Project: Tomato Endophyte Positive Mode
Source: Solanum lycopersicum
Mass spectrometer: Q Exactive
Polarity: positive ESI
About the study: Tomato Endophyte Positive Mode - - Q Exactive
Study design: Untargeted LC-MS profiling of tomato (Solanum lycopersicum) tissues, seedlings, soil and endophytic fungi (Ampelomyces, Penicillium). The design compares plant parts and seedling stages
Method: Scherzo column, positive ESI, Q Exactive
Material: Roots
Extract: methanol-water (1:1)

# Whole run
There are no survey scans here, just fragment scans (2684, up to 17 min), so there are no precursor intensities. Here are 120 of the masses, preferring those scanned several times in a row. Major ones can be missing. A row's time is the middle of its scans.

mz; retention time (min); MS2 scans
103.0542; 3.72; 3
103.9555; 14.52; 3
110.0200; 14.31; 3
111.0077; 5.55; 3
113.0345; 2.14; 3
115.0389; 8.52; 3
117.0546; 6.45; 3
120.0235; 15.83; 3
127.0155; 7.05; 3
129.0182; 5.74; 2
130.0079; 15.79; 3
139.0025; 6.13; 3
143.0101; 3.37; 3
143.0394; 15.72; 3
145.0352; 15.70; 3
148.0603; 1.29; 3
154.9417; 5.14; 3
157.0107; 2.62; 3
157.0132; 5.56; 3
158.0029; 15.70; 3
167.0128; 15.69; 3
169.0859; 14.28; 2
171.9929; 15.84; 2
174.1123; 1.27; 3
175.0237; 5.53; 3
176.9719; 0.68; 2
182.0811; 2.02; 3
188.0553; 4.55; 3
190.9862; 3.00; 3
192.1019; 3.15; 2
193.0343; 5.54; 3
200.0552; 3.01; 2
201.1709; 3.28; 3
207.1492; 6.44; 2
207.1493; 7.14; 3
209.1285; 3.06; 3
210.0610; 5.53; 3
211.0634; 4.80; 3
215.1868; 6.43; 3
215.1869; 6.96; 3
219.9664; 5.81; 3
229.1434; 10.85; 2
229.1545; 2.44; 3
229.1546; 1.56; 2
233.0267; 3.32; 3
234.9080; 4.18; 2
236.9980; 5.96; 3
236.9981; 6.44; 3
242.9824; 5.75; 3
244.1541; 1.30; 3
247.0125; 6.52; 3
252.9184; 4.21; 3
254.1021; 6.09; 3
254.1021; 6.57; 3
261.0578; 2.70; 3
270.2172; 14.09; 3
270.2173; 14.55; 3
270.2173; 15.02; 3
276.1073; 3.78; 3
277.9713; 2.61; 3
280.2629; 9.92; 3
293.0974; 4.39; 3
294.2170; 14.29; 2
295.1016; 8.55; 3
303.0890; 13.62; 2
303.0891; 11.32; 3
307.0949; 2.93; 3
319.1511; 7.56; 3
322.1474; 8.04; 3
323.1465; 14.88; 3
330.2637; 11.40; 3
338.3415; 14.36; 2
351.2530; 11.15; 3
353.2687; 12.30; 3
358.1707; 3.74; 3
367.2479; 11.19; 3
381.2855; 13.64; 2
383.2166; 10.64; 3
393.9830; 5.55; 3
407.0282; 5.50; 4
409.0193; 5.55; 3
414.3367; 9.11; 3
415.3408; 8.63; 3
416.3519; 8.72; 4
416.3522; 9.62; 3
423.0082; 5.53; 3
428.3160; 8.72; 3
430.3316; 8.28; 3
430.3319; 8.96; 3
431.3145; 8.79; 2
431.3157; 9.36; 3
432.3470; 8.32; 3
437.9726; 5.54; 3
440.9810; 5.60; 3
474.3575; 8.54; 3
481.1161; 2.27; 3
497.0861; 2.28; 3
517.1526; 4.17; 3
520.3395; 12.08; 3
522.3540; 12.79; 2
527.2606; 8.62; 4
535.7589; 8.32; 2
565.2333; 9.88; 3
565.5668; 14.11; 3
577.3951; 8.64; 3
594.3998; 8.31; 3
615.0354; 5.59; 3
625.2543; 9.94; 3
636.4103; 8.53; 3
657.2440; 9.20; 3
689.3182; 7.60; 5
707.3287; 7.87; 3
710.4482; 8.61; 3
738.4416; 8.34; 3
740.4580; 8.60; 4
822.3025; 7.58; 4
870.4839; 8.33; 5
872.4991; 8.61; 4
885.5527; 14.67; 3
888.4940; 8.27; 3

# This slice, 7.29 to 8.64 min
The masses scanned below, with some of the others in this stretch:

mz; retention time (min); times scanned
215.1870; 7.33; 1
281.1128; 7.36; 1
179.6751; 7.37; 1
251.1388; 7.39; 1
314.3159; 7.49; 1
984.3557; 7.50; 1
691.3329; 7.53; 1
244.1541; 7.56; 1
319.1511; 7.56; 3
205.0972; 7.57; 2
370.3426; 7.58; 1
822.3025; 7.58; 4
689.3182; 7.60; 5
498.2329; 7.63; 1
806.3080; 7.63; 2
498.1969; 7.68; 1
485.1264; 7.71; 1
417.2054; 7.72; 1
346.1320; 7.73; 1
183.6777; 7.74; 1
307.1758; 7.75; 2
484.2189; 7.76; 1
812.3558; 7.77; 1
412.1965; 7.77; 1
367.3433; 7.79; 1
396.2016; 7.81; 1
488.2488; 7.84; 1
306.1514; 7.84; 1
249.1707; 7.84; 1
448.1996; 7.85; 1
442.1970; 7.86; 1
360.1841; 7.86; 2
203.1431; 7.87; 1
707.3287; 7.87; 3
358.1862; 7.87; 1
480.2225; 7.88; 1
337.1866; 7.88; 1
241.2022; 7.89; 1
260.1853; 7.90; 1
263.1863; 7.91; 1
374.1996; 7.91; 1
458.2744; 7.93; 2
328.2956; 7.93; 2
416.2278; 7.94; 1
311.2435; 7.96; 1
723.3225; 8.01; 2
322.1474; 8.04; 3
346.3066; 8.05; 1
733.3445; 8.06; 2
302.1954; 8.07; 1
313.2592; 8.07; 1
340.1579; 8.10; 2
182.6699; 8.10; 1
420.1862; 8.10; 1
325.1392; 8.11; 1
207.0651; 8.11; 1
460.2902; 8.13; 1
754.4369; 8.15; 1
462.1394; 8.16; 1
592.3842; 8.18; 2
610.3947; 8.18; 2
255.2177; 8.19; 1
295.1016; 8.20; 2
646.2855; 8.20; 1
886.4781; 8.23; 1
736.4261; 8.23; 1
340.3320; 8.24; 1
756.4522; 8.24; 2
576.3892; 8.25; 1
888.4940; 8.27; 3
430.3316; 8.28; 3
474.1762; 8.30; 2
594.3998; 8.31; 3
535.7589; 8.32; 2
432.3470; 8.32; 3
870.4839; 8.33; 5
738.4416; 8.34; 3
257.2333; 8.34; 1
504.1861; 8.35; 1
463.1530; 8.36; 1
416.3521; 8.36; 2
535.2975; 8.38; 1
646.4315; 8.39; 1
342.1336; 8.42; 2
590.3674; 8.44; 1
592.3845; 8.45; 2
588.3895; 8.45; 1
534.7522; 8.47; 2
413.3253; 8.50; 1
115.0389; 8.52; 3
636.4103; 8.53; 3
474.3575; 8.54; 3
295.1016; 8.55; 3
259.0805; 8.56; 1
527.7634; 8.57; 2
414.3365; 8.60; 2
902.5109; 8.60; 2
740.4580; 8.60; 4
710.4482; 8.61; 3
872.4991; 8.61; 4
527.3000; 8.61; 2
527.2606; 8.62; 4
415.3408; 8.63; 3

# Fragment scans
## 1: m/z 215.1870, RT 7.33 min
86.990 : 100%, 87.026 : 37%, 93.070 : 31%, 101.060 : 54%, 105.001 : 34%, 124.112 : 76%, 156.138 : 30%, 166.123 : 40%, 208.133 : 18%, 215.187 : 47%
Ion formula probably C10H23N4O+. This scan alone may not settle the call.

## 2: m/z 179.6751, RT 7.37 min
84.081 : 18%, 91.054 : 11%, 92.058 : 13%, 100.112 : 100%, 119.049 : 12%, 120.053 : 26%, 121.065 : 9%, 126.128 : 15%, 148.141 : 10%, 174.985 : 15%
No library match. No formula scored well.

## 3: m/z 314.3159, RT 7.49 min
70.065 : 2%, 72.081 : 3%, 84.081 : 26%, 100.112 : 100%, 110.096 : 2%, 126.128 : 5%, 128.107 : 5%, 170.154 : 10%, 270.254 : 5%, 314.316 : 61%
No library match. Candidate ion formulas, none certain: C18H40N3O+, score 0.76. If right, neutral C18H39N3O, [M+H]+. If C18H40N3O+: assigned product ions: 270.254 C15H32N3O+, 170.154 C10H20NO+, 128.107 C7H14NO+, 126.128 C8H16N+, 100.112 C6H14N+, 84.081 C5H10N+.

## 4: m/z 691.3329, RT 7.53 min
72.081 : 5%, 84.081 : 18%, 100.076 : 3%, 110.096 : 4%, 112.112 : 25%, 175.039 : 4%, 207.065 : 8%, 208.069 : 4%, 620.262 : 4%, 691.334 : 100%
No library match. No formula scored well. Low-mass fragments fit 112.112 C7H14N+, 110.096 C7H12N+, 100.076 C5H10NO+, 84.081 C5H10N+, 72.081 C4H10N+.

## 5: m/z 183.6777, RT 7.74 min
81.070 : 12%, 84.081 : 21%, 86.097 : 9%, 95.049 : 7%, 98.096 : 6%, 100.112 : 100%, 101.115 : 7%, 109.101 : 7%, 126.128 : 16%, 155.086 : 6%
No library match. No formula scored well.

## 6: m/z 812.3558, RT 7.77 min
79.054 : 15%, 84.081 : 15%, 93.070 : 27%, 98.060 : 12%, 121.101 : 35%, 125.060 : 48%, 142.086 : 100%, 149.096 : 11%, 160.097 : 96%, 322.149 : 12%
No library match. No formula scored well. Low-mass fragments fit 160.097 C7H14NO3+, 149.096 C10H13O+, 142.086 C7H12NO2+, 125.060 C7H9O2+, 121.101 C9H13+, 98.060 C5H8NO+, 93.070 C7H9+, 84.081 C5H10N+, 79.054 C6H7+.

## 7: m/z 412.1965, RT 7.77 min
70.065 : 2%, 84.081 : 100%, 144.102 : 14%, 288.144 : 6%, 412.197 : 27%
Likely formula C20H29NO8 ([M+H]+, ion C20H30NO8+).
Annotated peaks: 84.081 C5H10N+; 144.102 C7H14NO2+; 288.144 C13H22NO6+; 412.197 precursor

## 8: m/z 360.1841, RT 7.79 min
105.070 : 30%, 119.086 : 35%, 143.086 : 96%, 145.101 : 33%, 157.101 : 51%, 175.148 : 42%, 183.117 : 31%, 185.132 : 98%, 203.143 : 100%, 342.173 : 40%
Ion formula probably C17H30NO5S+.
Annotated peaks: 105.070 C8H9+; 119.086 C9H11+; 143.086 C11H11+; 145.101 C11H13+; 157.101 C12H13+; 175.148 C13H19+; 183.117 C14H15+; 185.132 C14H17+; 203.143 C14H19O+; 342.173 C17H28NO4S+ (loss of H2O)

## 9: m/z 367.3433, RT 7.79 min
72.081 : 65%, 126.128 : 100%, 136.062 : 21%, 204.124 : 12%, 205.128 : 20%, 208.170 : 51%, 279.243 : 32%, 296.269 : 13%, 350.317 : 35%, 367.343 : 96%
Ion formula probably C21H43N4O+.
Annotated peaks: 72.081 C4H10N+; 126.128 C8H16N+; 208.170 C13H22NO+; 279.243 C17H31N2O+ (loss of C4H12N2); 296.269 C17H34N3O+ (loss of C4H9N); 350.317 C21H40N3O+ (loss of NH3); 367.343 precursor

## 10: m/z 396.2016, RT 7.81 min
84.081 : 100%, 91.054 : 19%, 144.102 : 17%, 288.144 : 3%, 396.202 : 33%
Ion formula probably C20H30NO7+.
Annotated peaks: 84.081 C5H10N+; 91.054 C7H7+; 144.102 C7H14NO2+; 396.202 precursor

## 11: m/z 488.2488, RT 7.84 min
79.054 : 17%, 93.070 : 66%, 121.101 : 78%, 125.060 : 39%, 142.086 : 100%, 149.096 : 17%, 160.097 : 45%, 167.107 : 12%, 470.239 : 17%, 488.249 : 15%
Ion formula probably C23H38NO10+.
Annotated peaks: 79.054 C6H7+; 93.070 C7H9+; 121.101 C9H13+; 125.060 C7H9O2+; 142.086 C7H12NO2+; 149.096 C10H13O+; 160.097 C7H14NO3+; 167.107 C10H15O2+; 470.239 C23H36NO9+ (loss of H2O); 488.249 precursor

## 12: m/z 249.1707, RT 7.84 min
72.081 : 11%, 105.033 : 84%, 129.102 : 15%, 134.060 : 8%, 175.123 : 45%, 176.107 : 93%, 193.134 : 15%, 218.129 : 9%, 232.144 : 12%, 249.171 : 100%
Ion formula C13H21N4O+; adduct and structure open. Class: Benzene and substituted derivatives.
Annotated peaks: 72.081 C4H10N+; 105.033 C7H5O+; 129.102 C6H13N2O+; 134.060 C8H8NO+; 175.123 C11H15N2+ (loss of C2H6N2O); 176.107 C11H14NO+ (loss of C2H7N3); 193.134 C11H17N2O+ (loss of C2H4N2); 218.129 C12H16N3O+ (loss of CH5N); 232.144 C13H18N3O+ (loss of NH3); 249.171 precursor

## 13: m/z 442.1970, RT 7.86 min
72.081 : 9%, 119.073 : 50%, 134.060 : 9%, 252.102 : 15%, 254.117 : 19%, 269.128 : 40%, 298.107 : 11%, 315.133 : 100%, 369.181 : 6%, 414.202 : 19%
Likely formula C23H27N3O6 ([M+H]+, ion C23H28N3O6+). Class: Carboxylic acids and derivatives.
Candidates for C23H27N3O6 [M+H]+, with the chance of each: CC(C)C1NC(=O)C(N)Cc2ccc(O)c(c2)Oc2ccc(cc2)CC(C(=O)O)NC1=O (in silico) (17%); not listed (83%)
Annotated peaks: 72.081 C4H10N+; 119.073 C8H9N+•; 134.060 C8H8NO+; 252.102 C16H14NO2+; 254.117 C16H16NO2+; 269.128 C16H17N2O2+; 298.107 C17H16NO4+; 315.133 C17H19N2O4+; 369.181 C21H25N2O4+ (loss of C2H3NO2); 414.202 C22H28N3O5+ (loss of CO)

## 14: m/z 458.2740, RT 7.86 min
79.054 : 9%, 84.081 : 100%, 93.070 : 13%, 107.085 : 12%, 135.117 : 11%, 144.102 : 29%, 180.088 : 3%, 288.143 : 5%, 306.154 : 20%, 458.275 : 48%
Ion formula probably C23H40NO8+.
Annotated peaks: 79.054 C6H7+; 84.081 C5H10N+; 93.070 C7H9+; 107.085 C8H11+; 135.117 C10H15+; 144.102 C7H14NO2+; 288.143 C13H22NO6+; 306.154 C13H24NO7+; 458.275 precursor

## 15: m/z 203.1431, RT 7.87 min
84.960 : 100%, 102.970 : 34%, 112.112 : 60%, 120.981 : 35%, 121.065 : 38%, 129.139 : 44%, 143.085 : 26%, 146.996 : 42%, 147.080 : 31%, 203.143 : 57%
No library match. No formula scored well. Mass differences fit C4H8 to 147.080. Low-mass fragments fit 143.085 C11H11+, 129.139 C7H17N2+, 121.065 C8H9O+.

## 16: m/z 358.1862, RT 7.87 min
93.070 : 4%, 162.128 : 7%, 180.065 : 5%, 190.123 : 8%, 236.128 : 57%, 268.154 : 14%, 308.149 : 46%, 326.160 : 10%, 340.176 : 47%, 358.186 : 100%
Ion formula probably C17H28NO7+.
Annotated peaks: 93.070 C7H9+; 162.128 C11H16N+; 180.065 C9H10NO3+; 190.123 C12H16NO+; 236.128 C13H18NO3+; 268.154 C14H22NO4+ (loss of C3H6O3); 308.149 C16H22NO5+; 326.160 C16H24NO6+ (loss of CH4O); 340.176 C17H26NO6+ (loss of H2O); 358.186 precursor

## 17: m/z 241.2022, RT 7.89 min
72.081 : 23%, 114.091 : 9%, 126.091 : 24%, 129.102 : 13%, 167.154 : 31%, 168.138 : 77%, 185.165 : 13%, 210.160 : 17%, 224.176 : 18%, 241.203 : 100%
Likely formula C12H24N4O ([M+H]+, ion C12H25N4O+).
Annotated peaks: 72.081 C4H10N+; 114.091 C6H12NO+; 126.091 C7H12NO+; 129.102 C6H13N2O+; 167.154 C10H19N2+ (loss of C2H6N2O); 168.138 C10H18NO+ (loss of C2H7N3); 185.165 C10H21N2O+ (loss of C2H4N2); 210.160 C11H20N3O+ (loss of CH5N); 224.176 C12H22N3O+ (loss of NH3); 241.203 precursor

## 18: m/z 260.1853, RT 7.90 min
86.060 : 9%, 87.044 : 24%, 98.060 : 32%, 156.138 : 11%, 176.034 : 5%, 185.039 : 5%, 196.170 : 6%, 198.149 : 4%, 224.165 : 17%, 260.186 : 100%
Ion formula C13H26NO4+; adduct and structure open. Class: Carboxylic acids and derivatives.
Annotated peaks: 86.060 C4H8NO+; 87.044 C4H7O2+; 98.060 C5H8NO+; 156.138 C9H18NO+; 196.170 C12H22NO+ (loss of CH2O2 + H2O); 198.149 C11H20NO2+ (loss of C2H6O2); 224.165 C13H22NO2+ (loss of 2 H2O); 260.186 precursor

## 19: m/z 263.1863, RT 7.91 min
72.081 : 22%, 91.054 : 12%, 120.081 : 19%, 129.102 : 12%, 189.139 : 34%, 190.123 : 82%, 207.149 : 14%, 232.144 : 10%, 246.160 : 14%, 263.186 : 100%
Likely formula C14H22N4O ([M+H]+, ion C14H23N4O+). Class: Benzene and substituted derivatives.
Annotated peaks: 72.081 C4H10N+; 91.054 C7H7+; 120.081 C8H10N+; 129.102 C6H13N2O+; 189.139 C12H17N2+ (loss of C2H6N2O); 190.123 C12H16NO+ (loss of C2H7N3); 207.149 C12H19N2O+ (loss of C2H4N2); 232.144 C13H18N3O+ (loss of CH5N); 246.160 C14H20N3O+ (loss of NH3); 263.186 precursor

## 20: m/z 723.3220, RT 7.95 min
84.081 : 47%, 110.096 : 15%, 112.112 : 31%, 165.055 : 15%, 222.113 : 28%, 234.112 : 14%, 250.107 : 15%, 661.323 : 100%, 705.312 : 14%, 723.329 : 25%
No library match. No formula scored well. Mass differences fit H2O to 705.312. Low-mass fragments fit 112.112 C7H14N+, 110.096 C7H12N+, 84.081 C5H10N+.

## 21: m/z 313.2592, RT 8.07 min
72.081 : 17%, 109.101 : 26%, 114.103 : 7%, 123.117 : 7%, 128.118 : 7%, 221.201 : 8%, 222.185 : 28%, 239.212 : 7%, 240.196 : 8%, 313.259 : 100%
Formula C16H32N4O2 ([M+H]+), rings plus double bonds: 3. No structure assigned.
Annotated peaks: 72.081 C4H10N+; 109.101 C8H13+; 114.103 C5H12N3+; 123.117 C9H15+; 128.118 C6H14N3+; 221.201 C14H25N2+ (loss of C2H8N2O2); 222.185 C14H24NO+ (loss of C2H9N3O); 239.212 C14H27N2O+ (loss of C2H6N2O); 240.196 C14H26NO2+ (loss of C2H7N3); 313.259 precursor

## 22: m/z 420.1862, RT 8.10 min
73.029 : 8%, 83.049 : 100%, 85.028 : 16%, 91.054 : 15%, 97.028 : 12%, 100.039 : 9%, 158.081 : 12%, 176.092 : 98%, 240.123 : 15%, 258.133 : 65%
Ion formula C18H30NO10+; adduct and structure open.
Annotated peaks: 73.029 C3H5O2+; 83.049 C5H7O+; 85.028 C4H5O2+; 91.054 C7H7+; 97.028 C5H5O2+; 100.039 C4H6NO2+; 158.081 C7H12NO3+; 176.092 C7H14NO4+; 240.123 C12H18NO4+; 258.133 C12H20NO5+

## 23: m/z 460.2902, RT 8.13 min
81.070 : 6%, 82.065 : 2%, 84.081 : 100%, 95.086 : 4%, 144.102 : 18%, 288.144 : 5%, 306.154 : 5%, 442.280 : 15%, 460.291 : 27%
Formula C23H41NO8 ([M+H]+), rings plus double bonds: 4. No structure assigned.
Annotated peaks: 81.070 C6H9+; 84.081 C5H10N+; 144.102 C7H14NO2+; 288.144 C13H22NO6+; 306.154 C13H24NO7+; 442.280 C23H40NO7+ (loss of H2O); 460.291 precursor

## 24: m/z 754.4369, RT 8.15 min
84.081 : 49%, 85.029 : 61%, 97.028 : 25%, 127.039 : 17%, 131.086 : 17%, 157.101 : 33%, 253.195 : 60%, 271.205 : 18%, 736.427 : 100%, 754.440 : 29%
Likely formula C39H63NO13 ([M+H]+, ion C39H64NO13+). Class: Steroids and steroid derivatives.
Candidates for C39H63NO13 [M+H]+, with the chance of each: CC1CNC2(OC3CC4C5CC=C6CC(OC7OC(CO)C(OC8OC(CO)C(O)C(O)C8O)C(O)C7O)CCC6(C)C5CCC4(C)C3C2C)C(O)C1 (in silico) (13%); not listed (87%)
Annotated peaks: 84.081 C5H10N+; 85.029 C4H5O2+; 97.028 C5H5O2+; 127.039 C6H7O3+; 131.086 C10H11+; 157.101 C12H13+; 253.195 C19H25+; 271.205 C19H27O+; 736.427 C39H62NO12+ (loss of H2O); 754.440 precursor

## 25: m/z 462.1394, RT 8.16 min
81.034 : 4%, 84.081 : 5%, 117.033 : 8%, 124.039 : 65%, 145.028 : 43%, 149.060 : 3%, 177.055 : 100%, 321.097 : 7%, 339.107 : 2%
Ion formula C22H24NO10+; adduct and structure open. Class: Cinnamic acids and derivatives.
Annotated peaks: 84.081 C5H10N+; 117.033 C8H5O+; 124.039 C6H6NO2+; 145.028 C9H5O2+; 177.055 C10H9O3+; 321.097 C16H17O7+

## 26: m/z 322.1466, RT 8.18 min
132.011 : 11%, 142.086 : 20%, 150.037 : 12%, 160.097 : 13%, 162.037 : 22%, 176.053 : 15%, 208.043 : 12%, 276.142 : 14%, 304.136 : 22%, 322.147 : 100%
Ion formula C17H24NO3S+; adduct and structure open. Class: Carboxylic acids and derivatives.
Annotated peaks: 132.011 C4H6NO2S+; 142.086 C7H12NO2+; 150.037 C8H8NS+; 160.097 C7H14NO3+; 162.037 C9H8NS+; 176.053 C10H10NS+; 208.043 C10H10NO2S+; 276.142 C16H22NOS+ (loss of CH2O2); 304.136 C17H22NO2S+ (loss of H2O); 322.147 precursor

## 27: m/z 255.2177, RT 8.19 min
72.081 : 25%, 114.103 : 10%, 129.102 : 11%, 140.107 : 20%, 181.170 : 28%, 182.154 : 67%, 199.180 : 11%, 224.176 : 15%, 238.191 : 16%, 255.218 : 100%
Ion formula C13H27N4O+; adduct and structure open.
Annotated peaks: 72.081 C4H10N+; 114.103 C5H12N3+; 129.102 C6H13N2O+; 140.107 C8H14NO+; 181.170 C11H21N2+ (loss of C2H6N2O); 182.154 C11H20NO+ (loss of C2H7N3); 199.180 C11H23N2O+ (loss of C2H4N2); 224.176 C12H22N3O+ (loss of CH5N); 238.191 C13H24N3O+ (loss of NH3); 255.218 precursor

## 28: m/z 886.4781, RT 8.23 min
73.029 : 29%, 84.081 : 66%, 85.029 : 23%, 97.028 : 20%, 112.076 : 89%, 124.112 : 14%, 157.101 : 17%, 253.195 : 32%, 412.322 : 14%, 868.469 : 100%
Ion formula probably C44H72NO17+.
Annotated peaks: 73.029 C3H5O2+; 85.029 C4H5O2+; 97.028 C5H5O2+; 157.101 C12H13+; 253.195 C19H25+; 412.322 C27H42NO2+; 868.469 C44H70NO16+ (loss of H2O)

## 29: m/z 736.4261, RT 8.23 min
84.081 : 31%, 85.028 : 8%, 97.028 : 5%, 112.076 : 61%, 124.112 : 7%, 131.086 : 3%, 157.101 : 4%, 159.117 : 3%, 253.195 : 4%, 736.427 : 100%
Appears at about the same time as scan 24, and together they fit one molecule, C39H63NO13, as [M+H]+ there and [M+H-H2O]+ here. The ion is then C39H62NO12+.
Annotated peaks: 84.081 C5H10N+; 85.028 C4H5O2+; 97.028 C5H5O2+; 112.076 C6H10NO+; 124.112 C8H14N+; 131.086 C10H11+; 157.101 C12H13+; 159.117 C12H15+; 253.195 C19H25+; 736.427 precursor

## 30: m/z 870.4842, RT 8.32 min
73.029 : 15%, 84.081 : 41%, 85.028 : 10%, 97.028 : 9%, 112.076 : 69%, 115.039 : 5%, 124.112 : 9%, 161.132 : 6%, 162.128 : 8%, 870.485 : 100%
Ion formula probably C44H72NO16+. Class: Steroids and steroid derivatives.
Annotated peaks: 73.029 C3H5O2+; 84.081 C5H10N+; 85.028 C4H5O2+; 97.028 C5H5O2+; 112.076 C6H10NO+; 115.039 C5H7O3+; 124.112 C8H14N+; 161.132 C12H17+; 162.128 C11H16N+; 870.485 precursor

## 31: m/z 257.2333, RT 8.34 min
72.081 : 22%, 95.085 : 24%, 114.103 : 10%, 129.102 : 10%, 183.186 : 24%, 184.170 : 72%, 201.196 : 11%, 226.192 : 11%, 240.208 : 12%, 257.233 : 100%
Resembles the [M+H]+ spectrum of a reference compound (CCCCCCC(=O)NCCCCN=C(N)N, m/z 243.2179); the precursor differs by +CH2. (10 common, 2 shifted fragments) So [M+H]+ of C13H28N4O. Most simply one more CH2 (methylated form or homolog), position undetermined. The link is tentative.
Annotated peaks: 72.081 C4H10N+; 95.085 C7H11+; 114.103 C5H12N3+; 129.102 C6H13N2O+; 183.186 C11H23N2+ (loss of C2H6N2O); 184.170 C11H22NO+ (loss of C2H7N3); 201.196 C11H25N2O+ (loss of C2H4N2); 226.192 C12H24N3O+ (loss of CH5N); 240.208 C13H26N3O+ (loss of NH3); 257.233 precursor

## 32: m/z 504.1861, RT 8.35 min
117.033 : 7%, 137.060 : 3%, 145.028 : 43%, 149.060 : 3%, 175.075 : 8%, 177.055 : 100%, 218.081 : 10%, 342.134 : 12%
Ion formula probably C25H30NO10+.
Annotated peaks: 117.033 C8H5O+; 145.028 C9H5O2+; 175.075 C11H11O2+; 177.055 C10H9O3+; 218.081 C12H12NO3+; 342.134 C19H20NO5+

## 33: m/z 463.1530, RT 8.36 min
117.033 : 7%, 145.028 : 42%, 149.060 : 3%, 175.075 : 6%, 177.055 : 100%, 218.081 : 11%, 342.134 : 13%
Likely formula C22H26N2O7S ([M+H]+, ion C22H27N2O7S+). Class: Carboxylic acids and derivatives.
Candidates for C22H26N2O7S [M+H]+, with the chance of each: COc1cc(C=CC(=O)NCC(SCC(N)C(=O)O)c2ccc(O)c(OC)c2)ccc1O (in silico) (14%); not listed (86%)
Annotated peaks: 117.033 C8H5O+; 145.028 C9H5O2+; 175.075 C11H11O2+; 177.055 C10H9O3+; 218.081 C12H12NO3+; 342.134 C19H20NO5+

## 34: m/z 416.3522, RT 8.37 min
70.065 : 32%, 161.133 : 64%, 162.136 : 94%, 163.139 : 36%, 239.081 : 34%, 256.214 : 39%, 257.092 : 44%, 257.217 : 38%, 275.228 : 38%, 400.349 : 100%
Ion formula C27H46NO2+; adduct and structure open. Much of the strong signal is not assigned to this ion.

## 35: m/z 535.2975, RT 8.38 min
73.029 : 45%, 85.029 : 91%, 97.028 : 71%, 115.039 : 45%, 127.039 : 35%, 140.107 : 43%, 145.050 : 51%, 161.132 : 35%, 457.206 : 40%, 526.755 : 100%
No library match. No formula scored well. Low-mass fragments fit 161.132 C12H17+, 145.050 C6H9O4+, 140.107 C8H14NO+, 127.039 C6H7O3+, 115.039 C5H7O3+, 97.028 C5H5O2+, 85.029 C4H5O2+, 73.029 C3H5O2+.

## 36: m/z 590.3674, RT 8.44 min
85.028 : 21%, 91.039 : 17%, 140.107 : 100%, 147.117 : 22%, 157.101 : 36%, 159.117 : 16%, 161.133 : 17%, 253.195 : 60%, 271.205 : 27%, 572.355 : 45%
Likely formula C33H51NO8 ([M+H]+, ion C33H52NO8+). Class: Steroids and steroid derivatives.
Annotated peaks: 85.028 C4H5O2+; 91.039 C3H7O3+; 140.107 C8H14NO+; 147.117 C11H15+; 157.101 C12H13+; 159.117 C12H15+; 161.133 C12H17+; 253.195 C19H25+; 271.205 C19H27O+

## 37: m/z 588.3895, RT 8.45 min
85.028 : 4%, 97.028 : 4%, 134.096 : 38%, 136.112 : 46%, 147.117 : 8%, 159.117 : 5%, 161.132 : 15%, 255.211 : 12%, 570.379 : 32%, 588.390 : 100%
Ion formula C34H54NO7+; adduct and structure open.
Annotated peaks: 85.028 C4H5O2+; 97.028 C5H5O2+; 134.096 C9H12N+; 136.112 C9H14N+; 147.117 C11H15+; 159.117 C12H15+; 161.132 C12H17+; 255.211 C19H27+; 570.379 C34H52NO6+ (loss of H2O); 588.390 precursor

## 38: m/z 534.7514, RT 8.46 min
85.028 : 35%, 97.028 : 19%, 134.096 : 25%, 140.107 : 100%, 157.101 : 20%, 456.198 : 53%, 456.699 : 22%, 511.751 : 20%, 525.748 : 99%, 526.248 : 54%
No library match. No formula scored well. Low-mass fragments fit 157.101 C12H13+, 140.107 C8H14NO+, 134.096 C9H12N+, 97.028 C5H5O2+, 85.028 C4H5O2+.

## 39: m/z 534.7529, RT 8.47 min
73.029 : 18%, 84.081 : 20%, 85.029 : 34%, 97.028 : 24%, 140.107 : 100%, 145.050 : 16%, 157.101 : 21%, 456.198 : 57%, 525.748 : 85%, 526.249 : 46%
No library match. No formula scored well. Low-mass fragments fit 157.101 C12H13+, 145.050 C6H9O4+, 140.107 C8H14NO+, 97.028 C5H5O2+, 85.029 C4H5O2+, 84.081 C5H10N+, 73.029 C3H5O2+.

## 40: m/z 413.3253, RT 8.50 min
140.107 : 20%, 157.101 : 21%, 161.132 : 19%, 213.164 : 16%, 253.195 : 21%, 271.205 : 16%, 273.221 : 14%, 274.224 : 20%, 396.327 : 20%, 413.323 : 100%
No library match. No formula scored well. Low-mass fragments fit 161.132 C12H17+, 157.101 C12H13+, 140.107 C8H14NO+.

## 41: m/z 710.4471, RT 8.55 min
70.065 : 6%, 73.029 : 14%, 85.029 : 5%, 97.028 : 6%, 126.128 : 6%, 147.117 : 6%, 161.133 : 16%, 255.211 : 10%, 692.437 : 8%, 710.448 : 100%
[M+H]+ of C38H63NO11; a weak lead is CC1CCC2(NC1)OC1CC3C4CCC5CC(OC6OC(CO)C(OC7OCC(O)C(O)C7O)C(O)C6O)CCC5(C)C4CCC3(C)C1C2C or something close to it. Class: Steroids and steroid derivatives.
Candidates for C38H63NO11 [M+H]+, with the chance of each: CC1CCC2(NC1)OC1CC3C4CCC5CC(OC6OC(CO)C(OC7OCC(O)C(O)C7O)C(O)C6O)CCC5(C)C4CCC3(C)C1C2C (33%); CC1CCC2(NC1)OC1CC3C4CCC5CC(OC6OC(CO)C(O)C(OC7OCC(O)C(O)C7O)C6O)CCC5(C)C4CCC3(C)C1C2C (4%); CC1CCC2(NC1)OC1CC3C4CCC5CC(OC6OC(COC7OCC(O)C(O)C7O)C(O)C(O)C6O)CCC5(C)C4CCC3(C)C1C2C (3%); not listed (60%)
Annotated peaks: 70.065 C4H8N+; 73.029 C3H5O2+; 85.029 C4H5O2+; 97.028 C5H5O2+; 126.128 C8H16N+; 147.117 C11H15+; 161.133 C12H17+; 255.211 C19H27+; 692.437 C38H62NO10+ (loss of H2O); 710.448 precursor

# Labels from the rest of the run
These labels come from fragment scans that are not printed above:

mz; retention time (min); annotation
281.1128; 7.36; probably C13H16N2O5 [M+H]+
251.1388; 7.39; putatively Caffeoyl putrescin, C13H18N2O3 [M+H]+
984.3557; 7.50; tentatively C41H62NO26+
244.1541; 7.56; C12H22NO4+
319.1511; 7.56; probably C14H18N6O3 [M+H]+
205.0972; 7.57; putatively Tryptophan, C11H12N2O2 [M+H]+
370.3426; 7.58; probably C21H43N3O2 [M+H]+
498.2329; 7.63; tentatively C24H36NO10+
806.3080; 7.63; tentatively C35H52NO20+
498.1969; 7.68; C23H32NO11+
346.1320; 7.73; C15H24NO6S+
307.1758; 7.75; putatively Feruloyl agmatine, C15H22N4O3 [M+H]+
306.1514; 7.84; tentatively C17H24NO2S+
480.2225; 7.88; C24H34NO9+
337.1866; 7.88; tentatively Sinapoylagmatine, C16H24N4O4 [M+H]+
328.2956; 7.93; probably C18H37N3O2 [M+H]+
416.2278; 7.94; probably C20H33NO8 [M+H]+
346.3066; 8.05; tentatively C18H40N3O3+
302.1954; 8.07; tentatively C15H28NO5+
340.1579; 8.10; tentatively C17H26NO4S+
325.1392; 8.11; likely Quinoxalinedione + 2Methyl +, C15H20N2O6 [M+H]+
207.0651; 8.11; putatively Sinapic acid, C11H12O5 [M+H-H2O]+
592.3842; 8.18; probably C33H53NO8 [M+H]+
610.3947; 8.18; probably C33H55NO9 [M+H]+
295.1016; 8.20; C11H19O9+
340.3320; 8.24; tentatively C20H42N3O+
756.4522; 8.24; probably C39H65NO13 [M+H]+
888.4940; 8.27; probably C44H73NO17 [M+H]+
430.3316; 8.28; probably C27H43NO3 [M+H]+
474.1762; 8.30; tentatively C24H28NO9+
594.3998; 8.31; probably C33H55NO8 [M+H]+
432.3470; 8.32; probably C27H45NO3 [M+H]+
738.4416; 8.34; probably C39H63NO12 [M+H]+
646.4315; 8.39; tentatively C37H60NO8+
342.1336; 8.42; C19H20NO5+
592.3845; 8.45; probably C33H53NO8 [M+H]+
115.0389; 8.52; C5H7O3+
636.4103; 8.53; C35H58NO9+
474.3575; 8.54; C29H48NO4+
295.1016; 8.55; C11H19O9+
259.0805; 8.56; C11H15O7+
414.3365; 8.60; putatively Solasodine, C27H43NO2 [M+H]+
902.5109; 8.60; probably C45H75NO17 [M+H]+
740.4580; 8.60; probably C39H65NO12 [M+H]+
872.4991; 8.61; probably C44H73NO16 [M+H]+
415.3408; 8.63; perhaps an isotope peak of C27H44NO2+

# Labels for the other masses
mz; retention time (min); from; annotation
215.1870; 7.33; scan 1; tentatively C10H23N4O+
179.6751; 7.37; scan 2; unknown
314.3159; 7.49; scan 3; unknown
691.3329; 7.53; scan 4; unknown
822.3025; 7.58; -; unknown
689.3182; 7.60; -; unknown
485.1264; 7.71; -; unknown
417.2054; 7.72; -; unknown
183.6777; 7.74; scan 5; unknown
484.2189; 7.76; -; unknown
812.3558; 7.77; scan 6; unknown
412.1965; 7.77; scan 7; probably C20H29NO8 [M+H]+
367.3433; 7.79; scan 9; tentatively C21H43N4O+
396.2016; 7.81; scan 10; tentatively C20H30NO7+
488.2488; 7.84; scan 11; tentatively C23H38NO10+
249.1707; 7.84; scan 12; C13H21N4O+
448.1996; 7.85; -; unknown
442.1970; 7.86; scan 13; probably C23H27N3O6 [M+H]+
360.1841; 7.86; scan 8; tentatively C17H30NO5S+
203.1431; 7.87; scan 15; unknown
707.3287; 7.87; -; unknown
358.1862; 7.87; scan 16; tentatively C17H28NO7+
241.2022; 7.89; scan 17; probably C12H24N4O [M+H]+
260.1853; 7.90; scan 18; C13H26NO4+
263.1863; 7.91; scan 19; probably C14H22N4O [M+H]+
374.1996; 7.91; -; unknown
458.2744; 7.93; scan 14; tentatively C23H40NO8+
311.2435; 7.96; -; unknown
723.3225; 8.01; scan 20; unknown
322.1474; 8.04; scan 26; C17H24NO3S+
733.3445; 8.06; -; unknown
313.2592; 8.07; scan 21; probably C16H32N4O2 [M+H]+
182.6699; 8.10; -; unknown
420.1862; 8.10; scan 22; C18H30NO10+
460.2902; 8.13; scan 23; probably C23H41NO8 [M+H]+
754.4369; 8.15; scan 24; probably C39H63NO13 [M+H]+
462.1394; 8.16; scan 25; C22H24NO10+
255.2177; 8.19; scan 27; C13H27N4O+
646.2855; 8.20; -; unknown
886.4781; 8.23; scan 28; tentatively C44H72NO17+
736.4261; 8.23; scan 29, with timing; probably [M+H-H2O]+ of the molecule that gives 754.4369 (C39H63NO13)
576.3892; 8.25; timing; probably [M+H-H2O]+ of the molecule that gives 594.3998 (C33H55NO8)
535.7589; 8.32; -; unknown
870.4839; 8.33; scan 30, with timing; probably [M+H-H2O]+ of the molecule that gives 888.4940 (C44H73NO17)
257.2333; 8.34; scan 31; probably C13H28N4O [M+H]+
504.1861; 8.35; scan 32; tentatively C25H30NO10+
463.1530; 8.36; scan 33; probably C22H26N2O7S [M+H]+
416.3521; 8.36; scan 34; probably C27H46NO2+ (the spectrum may be mixed)
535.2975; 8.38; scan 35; unknown
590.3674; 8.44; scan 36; probably C33H51NO8 [M+H]+
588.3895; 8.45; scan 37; C34H54NO7+
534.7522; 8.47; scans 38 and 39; unknown
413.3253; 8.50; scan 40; unknown
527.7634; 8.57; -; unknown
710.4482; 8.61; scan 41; tentatively CC1CCC2(NC1)OC1CC3C4CCC5CC(OC6OC(CO)C(OC7OCC(O)C(O)C7O)C(O)C6O)CCC5(C)C4CCC3(C)C1C2C or an isomer, C38H63NO11 [M+H]+
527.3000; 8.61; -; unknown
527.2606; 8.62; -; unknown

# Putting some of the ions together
- At 8.15 min, 2 masses probably come from one molecule, C39H63NO13: 754.4369 [M+H]+ and 736.4261 [M+H-H2O]+.
- At 8.27 min, 2 masses probably come from one molecule, C44H73NO17: 888.4940 [M+H]+ and 870.4839 [M+H-H2O]+.
- At 8.31 min, 2 masses probably come from one molecule, C33H55NO8: 594.3998 [M+H]+ and 576.3892 [M+H-H2O]+.